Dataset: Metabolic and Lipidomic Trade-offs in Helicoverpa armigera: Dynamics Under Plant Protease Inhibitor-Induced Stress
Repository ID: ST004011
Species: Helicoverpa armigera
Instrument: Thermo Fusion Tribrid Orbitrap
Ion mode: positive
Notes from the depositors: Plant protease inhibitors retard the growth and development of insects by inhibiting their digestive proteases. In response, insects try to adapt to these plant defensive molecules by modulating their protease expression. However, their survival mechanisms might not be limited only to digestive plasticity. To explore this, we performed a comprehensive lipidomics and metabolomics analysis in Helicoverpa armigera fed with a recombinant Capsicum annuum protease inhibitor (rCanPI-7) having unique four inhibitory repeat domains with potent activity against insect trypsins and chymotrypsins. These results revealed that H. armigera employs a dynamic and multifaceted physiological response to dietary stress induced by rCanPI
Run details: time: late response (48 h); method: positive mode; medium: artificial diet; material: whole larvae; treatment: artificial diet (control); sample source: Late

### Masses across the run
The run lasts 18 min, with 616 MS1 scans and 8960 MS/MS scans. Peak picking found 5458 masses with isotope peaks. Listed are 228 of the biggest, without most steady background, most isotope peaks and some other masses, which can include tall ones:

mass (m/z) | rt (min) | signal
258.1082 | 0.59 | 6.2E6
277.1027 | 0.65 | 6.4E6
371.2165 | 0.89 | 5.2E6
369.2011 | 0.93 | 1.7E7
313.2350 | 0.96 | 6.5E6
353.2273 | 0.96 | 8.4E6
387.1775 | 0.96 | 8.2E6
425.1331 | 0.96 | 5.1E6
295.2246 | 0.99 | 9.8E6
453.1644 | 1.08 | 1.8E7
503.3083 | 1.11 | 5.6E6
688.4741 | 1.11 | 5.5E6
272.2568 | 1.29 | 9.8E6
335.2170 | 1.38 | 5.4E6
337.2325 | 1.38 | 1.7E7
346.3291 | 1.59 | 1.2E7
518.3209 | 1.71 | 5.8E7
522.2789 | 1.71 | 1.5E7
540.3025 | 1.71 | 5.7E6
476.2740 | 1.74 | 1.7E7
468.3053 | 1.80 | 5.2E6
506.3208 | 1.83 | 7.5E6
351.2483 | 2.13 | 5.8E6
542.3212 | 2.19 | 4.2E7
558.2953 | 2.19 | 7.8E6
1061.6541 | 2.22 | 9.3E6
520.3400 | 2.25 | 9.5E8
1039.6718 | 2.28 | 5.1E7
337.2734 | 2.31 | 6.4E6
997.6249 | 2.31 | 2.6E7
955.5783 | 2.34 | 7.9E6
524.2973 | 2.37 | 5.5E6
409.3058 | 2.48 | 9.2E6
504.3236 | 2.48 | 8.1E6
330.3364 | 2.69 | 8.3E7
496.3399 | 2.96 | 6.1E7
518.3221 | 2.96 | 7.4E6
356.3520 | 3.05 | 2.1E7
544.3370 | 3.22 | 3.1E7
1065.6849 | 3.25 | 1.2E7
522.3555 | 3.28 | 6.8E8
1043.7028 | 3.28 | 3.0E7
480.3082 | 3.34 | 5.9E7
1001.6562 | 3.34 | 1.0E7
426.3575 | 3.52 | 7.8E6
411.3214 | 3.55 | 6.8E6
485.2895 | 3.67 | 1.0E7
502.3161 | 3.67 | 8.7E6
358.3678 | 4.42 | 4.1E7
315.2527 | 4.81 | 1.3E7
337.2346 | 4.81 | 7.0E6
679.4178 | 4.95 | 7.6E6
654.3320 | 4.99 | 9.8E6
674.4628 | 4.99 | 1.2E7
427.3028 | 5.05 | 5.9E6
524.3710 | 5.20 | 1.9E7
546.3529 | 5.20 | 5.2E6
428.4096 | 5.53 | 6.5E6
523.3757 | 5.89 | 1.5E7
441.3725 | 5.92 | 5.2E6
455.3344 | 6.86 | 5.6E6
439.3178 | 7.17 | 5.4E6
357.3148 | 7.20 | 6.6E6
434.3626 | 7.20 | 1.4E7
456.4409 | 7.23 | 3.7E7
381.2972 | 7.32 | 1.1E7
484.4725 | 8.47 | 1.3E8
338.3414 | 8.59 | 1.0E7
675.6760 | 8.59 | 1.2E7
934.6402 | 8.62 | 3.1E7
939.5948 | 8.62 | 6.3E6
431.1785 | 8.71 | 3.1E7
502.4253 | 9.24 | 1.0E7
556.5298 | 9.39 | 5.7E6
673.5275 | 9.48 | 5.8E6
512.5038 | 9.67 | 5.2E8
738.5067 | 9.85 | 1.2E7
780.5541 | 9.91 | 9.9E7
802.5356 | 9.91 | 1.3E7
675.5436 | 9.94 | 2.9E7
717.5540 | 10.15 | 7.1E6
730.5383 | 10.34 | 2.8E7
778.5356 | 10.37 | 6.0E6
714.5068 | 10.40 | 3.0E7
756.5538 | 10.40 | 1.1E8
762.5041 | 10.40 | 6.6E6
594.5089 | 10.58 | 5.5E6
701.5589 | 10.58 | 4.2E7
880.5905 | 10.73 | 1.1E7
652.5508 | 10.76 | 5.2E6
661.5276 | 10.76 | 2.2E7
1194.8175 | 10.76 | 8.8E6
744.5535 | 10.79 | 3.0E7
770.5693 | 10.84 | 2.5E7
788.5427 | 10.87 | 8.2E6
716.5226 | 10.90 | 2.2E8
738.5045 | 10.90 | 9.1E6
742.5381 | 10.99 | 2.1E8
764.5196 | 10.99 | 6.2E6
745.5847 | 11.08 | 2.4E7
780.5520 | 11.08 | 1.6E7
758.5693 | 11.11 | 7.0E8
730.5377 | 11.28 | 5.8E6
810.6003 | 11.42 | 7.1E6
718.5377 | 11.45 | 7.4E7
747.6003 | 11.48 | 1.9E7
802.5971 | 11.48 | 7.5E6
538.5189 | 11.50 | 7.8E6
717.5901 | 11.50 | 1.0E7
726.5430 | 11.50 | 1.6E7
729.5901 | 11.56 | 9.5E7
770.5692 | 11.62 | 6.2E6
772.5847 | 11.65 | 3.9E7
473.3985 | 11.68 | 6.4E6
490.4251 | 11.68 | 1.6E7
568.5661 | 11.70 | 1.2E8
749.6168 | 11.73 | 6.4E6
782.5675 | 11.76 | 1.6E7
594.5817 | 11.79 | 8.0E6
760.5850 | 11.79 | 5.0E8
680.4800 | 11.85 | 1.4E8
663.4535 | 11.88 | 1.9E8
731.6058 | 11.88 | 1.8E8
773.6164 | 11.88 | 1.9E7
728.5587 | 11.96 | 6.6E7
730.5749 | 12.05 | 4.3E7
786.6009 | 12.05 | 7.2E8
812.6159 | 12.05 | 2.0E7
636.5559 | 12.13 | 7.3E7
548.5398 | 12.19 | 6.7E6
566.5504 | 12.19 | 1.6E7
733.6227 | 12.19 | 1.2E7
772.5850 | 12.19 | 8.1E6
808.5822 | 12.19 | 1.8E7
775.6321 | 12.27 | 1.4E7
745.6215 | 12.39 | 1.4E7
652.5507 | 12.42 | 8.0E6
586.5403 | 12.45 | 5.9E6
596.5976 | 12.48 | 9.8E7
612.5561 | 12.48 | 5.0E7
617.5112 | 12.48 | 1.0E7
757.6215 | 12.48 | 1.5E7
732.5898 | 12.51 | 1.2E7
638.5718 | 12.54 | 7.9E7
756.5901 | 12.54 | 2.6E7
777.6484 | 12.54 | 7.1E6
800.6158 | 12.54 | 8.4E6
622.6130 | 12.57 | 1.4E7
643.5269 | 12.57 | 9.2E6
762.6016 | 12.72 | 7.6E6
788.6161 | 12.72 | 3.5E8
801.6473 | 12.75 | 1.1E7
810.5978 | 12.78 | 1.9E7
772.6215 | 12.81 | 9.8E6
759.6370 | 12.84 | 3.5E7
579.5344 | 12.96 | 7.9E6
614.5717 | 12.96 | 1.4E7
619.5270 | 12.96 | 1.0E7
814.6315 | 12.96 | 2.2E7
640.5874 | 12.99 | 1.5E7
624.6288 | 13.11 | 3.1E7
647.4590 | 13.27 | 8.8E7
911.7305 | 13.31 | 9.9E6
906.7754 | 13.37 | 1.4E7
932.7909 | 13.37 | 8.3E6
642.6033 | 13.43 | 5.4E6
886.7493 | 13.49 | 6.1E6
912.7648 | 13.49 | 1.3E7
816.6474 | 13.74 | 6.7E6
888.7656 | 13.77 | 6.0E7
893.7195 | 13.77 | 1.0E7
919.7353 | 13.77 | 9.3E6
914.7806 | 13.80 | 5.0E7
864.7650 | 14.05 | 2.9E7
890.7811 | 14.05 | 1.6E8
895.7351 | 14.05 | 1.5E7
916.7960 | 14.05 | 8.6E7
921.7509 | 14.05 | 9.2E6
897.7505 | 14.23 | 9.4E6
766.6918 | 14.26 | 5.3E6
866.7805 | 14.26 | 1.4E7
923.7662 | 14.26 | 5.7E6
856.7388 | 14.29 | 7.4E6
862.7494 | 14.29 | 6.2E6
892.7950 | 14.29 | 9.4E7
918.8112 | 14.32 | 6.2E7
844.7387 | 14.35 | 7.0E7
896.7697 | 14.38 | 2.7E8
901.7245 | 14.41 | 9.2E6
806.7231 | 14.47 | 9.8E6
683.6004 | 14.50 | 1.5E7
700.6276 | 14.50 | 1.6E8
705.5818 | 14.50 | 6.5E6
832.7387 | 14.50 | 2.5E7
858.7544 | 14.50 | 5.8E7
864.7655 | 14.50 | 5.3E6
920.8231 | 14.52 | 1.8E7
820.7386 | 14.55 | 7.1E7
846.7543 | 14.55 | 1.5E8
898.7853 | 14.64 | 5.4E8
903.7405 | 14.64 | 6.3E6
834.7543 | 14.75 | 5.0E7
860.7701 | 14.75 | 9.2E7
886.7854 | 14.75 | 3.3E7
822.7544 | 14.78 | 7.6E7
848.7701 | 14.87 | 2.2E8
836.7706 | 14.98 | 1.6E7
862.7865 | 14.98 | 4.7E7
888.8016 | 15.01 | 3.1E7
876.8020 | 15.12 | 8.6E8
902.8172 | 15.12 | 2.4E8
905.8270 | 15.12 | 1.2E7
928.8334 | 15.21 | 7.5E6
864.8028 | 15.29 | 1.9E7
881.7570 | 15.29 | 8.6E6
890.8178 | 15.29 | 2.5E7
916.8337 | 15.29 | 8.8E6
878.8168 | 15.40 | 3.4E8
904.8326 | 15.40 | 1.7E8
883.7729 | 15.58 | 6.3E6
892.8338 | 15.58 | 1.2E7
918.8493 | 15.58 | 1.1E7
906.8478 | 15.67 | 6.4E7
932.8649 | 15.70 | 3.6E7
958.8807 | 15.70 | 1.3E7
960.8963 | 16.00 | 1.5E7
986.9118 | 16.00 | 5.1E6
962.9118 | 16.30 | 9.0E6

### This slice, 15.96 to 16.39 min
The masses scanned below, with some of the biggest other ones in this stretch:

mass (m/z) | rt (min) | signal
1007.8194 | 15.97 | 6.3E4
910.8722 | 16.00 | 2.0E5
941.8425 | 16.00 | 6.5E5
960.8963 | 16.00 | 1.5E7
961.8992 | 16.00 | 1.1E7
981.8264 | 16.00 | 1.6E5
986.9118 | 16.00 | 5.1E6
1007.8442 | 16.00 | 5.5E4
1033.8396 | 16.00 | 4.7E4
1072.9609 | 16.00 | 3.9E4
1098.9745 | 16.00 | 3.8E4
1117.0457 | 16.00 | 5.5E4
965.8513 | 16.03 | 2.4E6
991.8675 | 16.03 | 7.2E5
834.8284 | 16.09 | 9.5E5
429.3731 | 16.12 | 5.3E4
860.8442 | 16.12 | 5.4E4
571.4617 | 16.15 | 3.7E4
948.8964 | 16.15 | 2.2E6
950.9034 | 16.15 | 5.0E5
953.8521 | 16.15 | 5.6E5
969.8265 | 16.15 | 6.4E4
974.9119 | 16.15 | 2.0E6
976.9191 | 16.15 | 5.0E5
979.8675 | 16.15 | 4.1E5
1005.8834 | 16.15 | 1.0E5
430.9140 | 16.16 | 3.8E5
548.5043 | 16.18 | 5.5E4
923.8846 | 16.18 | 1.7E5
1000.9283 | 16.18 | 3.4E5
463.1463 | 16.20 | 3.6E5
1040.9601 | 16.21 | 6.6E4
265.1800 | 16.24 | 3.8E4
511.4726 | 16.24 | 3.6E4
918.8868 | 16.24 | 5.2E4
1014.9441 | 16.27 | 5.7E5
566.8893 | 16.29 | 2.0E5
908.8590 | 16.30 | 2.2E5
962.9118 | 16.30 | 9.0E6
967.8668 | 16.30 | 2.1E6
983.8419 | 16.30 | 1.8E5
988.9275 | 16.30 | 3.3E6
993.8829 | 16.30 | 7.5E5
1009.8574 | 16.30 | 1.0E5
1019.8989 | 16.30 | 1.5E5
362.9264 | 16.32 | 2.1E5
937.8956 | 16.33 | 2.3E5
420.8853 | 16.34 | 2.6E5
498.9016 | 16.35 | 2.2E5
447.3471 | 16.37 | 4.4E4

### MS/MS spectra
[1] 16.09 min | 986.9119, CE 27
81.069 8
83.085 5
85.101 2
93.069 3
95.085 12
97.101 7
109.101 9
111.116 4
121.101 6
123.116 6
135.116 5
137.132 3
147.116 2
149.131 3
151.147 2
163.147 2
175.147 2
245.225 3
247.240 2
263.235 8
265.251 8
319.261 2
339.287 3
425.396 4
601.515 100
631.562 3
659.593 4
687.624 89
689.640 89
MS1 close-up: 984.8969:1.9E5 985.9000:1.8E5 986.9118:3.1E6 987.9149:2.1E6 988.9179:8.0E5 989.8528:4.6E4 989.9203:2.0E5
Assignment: triacylglycerol; TG 60:3; C63H116O6; [M+NH4]+.
Assigned peaks: m/z 689.640 C45H85O4+; m/z 687.624 C45H83O4+; m/z 601.515 C39H69O4+; m/z 425.396 C27H53O3+; m/z 265.251 C18H33O+; m/z 263.235 C18H31O+; m/z 135.116 C10H15+; m/z 123.116 C9H15+; m/z 121.101 C9H13+; m/z 109.101 C8H13+; m/z 97.101 C7H13+; m/z 95.085 C7H11+; m/z 83.085 C6H11+; m/z 81.069 C6H9+

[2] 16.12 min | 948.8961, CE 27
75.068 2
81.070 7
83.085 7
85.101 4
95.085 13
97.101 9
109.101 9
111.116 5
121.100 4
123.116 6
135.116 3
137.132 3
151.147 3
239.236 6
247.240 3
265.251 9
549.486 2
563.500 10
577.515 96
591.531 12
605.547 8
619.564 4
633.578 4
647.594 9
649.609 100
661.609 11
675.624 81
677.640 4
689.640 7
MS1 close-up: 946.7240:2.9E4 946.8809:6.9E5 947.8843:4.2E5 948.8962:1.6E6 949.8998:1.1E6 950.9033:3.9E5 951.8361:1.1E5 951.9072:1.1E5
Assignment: triacylglycerol; TG 57:1; C60H114O6; [M+NH4]+.
Assigned peaks: m/z 689.640 C45H85O4+; m/z 675.624 C44H83O4+; m/z 661.609 C43H81O4+; m/z 649.609 C42H81O4+; m/z 647.594 C42H79O4+; m/z 633.578 C41H77O4+; m/z 605.547 C39H73O4+; m/z 591.531 C38H71O4+; m/z 577.515 C37H69O4+; m/z 563.500 C36H67O4+; m/z 265.251 C18H33O+; m/z 239.236 C16H31O+; m/z 123.116 C9H15+; m/z 111.116 C8H15+; m/z 109.101 C8H13+; m/z 97.101 C7H13+; m/z 95.085 C7H11+; m/z 83.085 C6H11+; m/z 81.070 C6H9+

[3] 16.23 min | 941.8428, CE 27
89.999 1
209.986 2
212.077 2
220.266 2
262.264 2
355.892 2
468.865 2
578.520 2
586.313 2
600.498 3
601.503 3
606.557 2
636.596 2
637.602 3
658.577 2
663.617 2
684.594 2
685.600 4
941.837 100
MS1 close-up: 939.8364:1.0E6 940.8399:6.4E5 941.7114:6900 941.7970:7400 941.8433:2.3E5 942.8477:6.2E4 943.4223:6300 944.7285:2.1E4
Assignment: Composition C59H112NaO6+; not identified further. The selected precursor is its M+2 isotope peak.

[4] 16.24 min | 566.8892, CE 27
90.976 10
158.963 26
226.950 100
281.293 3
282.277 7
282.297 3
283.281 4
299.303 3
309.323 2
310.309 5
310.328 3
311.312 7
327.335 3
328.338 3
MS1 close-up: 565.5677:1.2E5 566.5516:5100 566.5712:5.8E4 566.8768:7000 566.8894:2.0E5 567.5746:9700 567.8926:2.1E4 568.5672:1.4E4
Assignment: Likely salt cluster ion. Estimated probability 0.82.

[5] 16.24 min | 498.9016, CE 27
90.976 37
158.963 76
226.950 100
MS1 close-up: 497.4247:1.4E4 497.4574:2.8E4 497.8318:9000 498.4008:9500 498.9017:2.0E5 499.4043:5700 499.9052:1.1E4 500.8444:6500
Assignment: Likely salt cluster ion. Estimated probability 0.96.

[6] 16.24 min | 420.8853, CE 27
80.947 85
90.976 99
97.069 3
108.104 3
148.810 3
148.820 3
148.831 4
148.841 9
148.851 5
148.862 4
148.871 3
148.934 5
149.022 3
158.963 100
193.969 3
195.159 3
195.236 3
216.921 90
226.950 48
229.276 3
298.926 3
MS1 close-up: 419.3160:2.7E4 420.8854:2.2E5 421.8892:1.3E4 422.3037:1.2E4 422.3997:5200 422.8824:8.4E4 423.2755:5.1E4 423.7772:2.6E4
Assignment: Likely inorganic or metal-containing ion. Estimated probability 0.80.

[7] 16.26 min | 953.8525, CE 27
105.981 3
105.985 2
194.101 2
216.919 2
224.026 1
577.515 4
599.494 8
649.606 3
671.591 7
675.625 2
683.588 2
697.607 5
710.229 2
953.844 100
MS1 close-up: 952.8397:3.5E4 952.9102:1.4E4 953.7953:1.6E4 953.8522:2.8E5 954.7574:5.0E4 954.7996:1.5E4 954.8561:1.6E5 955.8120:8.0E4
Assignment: Elutes with scan 2, and the two masses fit one molecule, C60H114O6, as [M+NH4]+ there and [M+Na]+ here. So this ion is probably C60H114NaO6+.
Assigned peaks: m/z 953.844 precursor; m/z 697.607 C44H82NaO4+; m/z 683.588 C43H80NaO4+

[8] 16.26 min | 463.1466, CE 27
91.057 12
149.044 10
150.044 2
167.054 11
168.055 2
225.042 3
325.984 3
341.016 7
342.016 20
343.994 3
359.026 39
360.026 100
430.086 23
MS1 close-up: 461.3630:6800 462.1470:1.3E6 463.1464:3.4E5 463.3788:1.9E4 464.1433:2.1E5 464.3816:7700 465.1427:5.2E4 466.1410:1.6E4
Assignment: Likely siloxane background ion. Estimated probability 0.95.

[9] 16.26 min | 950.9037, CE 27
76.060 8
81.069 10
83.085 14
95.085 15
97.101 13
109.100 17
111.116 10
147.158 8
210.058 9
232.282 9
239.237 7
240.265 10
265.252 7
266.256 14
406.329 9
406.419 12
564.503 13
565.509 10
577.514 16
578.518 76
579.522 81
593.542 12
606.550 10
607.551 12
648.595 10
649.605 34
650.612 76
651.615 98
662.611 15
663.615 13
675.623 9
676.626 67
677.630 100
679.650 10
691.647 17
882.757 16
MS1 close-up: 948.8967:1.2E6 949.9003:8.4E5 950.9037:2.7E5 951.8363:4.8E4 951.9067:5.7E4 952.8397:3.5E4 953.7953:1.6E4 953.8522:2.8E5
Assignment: Composition C60H118NO6+; not identified further. The selected precursor is its M+2 isotope peak.

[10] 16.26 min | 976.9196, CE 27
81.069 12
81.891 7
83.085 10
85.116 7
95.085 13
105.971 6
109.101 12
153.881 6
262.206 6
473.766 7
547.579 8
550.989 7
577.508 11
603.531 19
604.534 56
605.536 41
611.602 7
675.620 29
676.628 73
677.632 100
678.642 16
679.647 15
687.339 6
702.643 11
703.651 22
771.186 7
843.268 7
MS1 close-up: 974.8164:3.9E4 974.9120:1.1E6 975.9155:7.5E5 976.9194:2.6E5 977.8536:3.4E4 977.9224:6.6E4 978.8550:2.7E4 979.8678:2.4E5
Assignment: Composition C62H120NO6+; not identified further. The selected precursor is its M+2 isotope peak.

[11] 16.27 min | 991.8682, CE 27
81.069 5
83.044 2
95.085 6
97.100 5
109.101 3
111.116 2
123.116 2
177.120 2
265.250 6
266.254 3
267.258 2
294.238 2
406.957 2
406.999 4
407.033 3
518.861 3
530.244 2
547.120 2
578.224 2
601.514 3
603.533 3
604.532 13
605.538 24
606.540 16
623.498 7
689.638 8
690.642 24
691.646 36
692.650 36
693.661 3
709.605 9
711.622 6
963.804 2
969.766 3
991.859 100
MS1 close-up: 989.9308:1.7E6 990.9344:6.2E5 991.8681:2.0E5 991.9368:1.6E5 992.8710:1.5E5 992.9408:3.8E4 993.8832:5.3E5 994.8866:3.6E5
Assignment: Elutes with scan 1, and the two masses fit one molecule, C63H116O6, as [M+NH4]+ there and [M+Na]+ here. The ion is then C63H116NaO6+.

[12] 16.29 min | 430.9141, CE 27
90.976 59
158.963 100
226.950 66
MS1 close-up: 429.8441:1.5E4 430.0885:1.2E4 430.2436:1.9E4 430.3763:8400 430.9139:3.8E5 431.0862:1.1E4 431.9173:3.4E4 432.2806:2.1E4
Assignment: Likely salt cluster ion. Estimated probability 0.84.

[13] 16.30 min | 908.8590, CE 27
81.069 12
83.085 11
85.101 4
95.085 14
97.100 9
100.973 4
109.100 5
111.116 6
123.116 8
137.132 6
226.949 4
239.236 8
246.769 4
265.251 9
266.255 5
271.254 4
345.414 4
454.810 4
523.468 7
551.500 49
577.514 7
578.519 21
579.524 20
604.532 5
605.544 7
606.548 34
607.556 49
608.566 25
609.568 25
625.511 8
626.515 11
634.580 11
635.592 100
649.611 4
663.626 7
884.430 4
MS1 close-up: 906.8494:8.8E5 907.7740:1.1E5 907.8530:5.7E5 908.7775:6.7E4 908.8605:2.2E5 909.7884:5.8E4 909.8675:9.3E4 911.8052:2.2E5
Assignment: Best ion formula, uncertain: C57H114NO6+. Estimated probability 0.89. Class: Glycerolipids. This scan alone may not settle the call.
Assigned peaks: m/z 663.626 C43H83O4+; m/z 635.592 C41H79O4+; m/z 551.500 C35H67O4+; m/z 523.468 C33H63O4+; m/z 265.251 C18H33O+; m/z 239.236 C16H31O+; m/z 137.132 C10H17+; m/z 123.116 C9H15+; m/z 111.116 C8H15+; m/z 109.100 C8H13+; m/z 97.100 C7H13+; m/z 95.085 C7H11+; m/z 85.101 C6H13+; m/z 83.085 C6H11+; m/z 81.069 C6H9+

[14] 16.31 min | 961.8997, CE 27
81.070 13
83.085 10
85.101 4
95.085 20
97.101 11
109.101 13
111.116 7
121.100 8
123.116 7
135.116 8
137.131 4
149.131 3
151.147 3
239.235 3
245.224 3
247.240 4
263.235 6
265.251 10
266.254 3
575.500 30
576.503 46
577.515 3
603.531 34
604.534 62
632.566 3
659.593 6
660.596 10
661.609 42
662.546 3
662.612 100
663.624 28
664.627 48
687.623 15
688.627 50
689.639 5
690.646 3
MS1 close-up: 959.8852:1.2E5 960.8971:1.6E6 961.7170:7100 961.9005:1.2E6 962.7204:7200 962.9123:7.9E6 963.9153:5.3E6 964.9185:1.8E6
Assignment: Composition C61H118NO6+; not identified further. The selected precursor is its M+1 isotope peak.

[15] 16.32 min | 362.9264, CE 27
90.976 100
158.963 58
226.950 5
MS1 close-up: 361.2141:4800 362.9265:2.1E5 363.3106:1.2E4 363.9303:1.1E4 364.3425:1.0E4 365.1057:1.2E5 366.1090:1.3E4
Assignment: Likely salt cluster ion. Estimated probability 0.94.

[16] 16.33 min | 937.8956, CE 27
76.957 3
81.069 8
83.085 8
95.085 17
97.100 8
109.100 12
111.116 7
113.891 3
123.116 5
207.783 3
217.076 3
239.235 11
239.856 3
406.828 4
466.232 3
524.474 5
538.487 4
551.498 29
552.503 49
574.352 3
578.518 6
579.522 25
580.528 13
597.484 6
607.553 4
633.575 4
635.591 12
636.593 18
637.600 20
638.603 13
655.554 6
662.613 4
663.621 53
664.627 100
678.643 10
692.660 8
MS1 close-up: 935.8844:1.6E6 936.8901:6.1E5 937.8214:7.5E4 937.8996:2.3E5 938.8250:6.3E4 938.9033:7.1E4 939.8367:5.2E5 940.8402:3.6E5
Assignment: Best ion formula, uncertain: C58H117N2O6+. Another ion of the same compound would help confirm this.

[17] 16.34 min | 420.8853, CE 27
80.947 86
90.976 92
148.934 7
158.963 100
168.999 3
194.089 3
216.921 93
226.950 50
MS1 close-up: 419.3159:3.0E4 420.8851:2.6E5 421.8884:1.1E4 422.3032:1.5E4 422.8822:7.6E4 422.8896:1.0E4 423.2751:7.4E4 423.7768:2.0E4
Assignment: Likely inorganic or metal-containing ion. Estimated probability 0.80.

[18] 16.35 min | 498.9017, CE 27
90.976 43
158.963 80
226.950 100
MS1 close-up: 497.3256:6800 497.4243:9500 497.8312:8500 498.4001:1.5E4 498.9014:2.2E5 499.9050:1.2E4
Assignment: Likely salt cluster ion. Estimated probability 0.96.

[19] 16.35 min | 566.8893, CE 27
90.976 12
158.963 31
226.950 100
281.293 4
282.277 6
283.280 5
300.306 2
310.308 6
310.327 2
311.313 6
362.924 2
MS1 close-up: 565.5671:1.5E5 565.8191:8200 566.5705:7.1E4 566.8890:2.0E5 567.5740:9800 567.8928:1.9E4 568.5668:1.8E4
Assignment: Likely salt cluster ion. Estimated probability 0.82.

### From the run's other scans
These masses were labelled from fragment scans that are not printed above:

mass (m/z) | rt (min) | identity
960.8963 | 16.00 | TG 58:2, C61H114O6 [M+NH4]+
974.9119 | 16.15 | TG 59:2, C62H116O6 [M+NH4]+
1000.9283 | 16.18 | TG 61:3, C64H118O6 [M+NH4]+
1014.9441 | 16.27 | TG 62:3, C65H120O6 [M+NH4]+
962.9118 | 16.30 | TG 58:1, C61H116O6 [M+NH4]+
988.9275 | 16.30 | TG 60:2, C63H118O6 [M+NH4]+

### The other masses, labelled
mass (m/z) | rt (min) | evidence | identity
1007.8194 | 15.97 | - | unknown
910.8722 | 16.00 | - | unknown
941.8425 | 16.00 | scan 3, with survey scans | probably an isotope peak of 939.8354
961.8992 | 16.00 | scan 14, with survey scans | probably an isotope peak of 960.8963
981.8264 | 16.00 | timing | probably [M+K]+ of the molecule that gives 960.8963 (TG 58:2)
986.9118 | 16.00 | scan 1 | TG 60:3, C63H116O6 [M+NH4]+
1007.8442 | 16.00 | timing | probably [M+K]+ of the molecule that gives 986.9118 (TG 60:3)
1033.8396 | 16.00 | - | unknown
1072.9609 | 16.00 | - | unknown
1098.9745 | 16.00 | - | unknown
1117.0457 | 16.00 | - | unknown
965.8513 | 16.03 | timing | probably [M+Na]+ of the molecule that gives 960.8963 (TG 58:2)
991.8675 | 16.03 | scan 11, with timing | probably [M+Na]+ of the molecule that gives 986.9118 (TG 60:3)
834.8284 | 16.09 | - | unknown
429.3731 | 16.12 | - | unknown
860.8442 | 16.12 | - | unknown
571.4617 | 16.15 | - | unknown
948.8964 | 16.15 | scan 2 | TG 57:1, C60H114O6 [M+NH4]+
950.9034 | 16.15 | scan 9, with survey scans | probably an isotope peak of 948.8964
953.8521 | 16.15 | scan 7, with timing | probably [M+Na]+ of the molecule that gives 948.8964 (TG 57:1)
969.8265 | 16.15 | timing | probably [M+K]+ of the molecule that gives 948.8964 (TG 57:1)
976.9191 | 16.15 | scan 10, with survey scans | probably an isotope peak of 974.9119
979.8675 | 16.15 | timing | probably [M+Na]+ of the molecule that gives 974.9119 (TG 59:2)
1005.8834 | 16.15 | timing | probably [M+Na]+ of the molecule that gives 1000.9283 (TG 61:3)
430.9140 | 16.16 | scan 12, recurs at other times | probably a salt cluster ion (perhaps background, or a peak's tail)
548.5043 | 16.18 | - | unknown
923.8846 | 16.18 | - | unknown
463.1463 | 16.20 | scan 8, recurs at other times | probably a siloxane background ion (perhaps background, or a peak's tail)
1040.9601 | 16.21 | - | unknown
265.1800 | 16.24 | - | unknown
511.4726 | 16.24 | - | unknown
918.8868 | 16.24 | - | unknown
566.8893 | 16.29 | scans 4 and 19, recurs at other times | probably a salt cluster ion (perhaps background, or a peak's tail)
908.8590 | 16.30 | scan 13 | tentatively C57H114NO6+
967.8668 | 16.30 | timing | probably [M+Na]+ of the molecule that gives 962.9118 (TG 58:1)
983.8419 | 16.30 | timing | probably [M+K]+ of the molecule that gives 962.9118 (TG 58:1)
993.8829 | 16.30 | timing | probably [M+Na]+ of the molecule that gives 988.9275 (TG 60:2)
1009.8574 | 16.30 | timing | probably [M+K]+ of the molecule that gives 988.9275 (TG 60:2)
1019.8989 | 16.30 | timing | probably [M+Na]+ of the molecule that gives 1014.9441 (TG 62:3)
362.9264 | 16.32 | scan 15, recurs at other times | probably a salt cluster ion (perhaps background, or a peak's tail)
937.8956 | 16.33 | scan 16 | tentatively C58H117N2O6+
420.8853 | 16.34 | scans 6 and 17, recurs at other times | probably an inorganic or metal-containing ion (perhaps background, or a peak's tail)
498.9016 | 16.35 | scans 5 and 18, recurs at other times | probably a salt cluster ion (perhaps background, or a peak's tail)
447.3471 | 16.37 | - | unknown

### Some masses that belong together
- At 16.00 min, 3 masses probably come from one molecule, TG 60:3 (C63H116O6): 986.9118 [M+NH4]+, 991.8675 [M+Na]+ and 1007.8442 [M+K]+.
- At 16.00 min, 3 masses probably come from one molecule, TG 58:2 (C61H114O6): 960.8963 [M+NH4]+, 965.8513 [M+Na]+ and 981.8264 [M+K]+.
- At 16.15 min, 3 masses probably come from one molecule, TG 57:1 (C60H114O6): 948.8964 [M+NH4]+, 953.8521 [M+Na]+ and 969.8265 [M+K]+.
- At 16.15 min, 2 masses probably come from one molecule, TG 59:2 (C62H116O6): 974.9119 [M+NH4]+ and 979.8675 [M+Na]+.
- At 16.18 min, 2 masses probably come from one molecule, TG 61:3 (C64H118O6): 1000.9283 [M+NH4]+ and 1005.8834 [M+Na]+.
- At 16.27 min, 2 masses probably come from one molecule, TG 62:3 (C65H120O6): 1014.9441 [M+NH4]+ and 1019.8989 [M+Na]+.
- At 16.30 min, 3 masses probably come from one molecule, TG 58:1 (C61H116O6): 962.9118 [M+NH4]+, 967.8668 [M+Na]+ and 983.8419 [M+K]+.
- At 16.30 min, 3 masses probably come from one molecule, TG 60:2 (C63H118O6): 988.9275 [M+NH4]+, 993.8829 [M+Na]+ and 1009.8574 [M+K]+.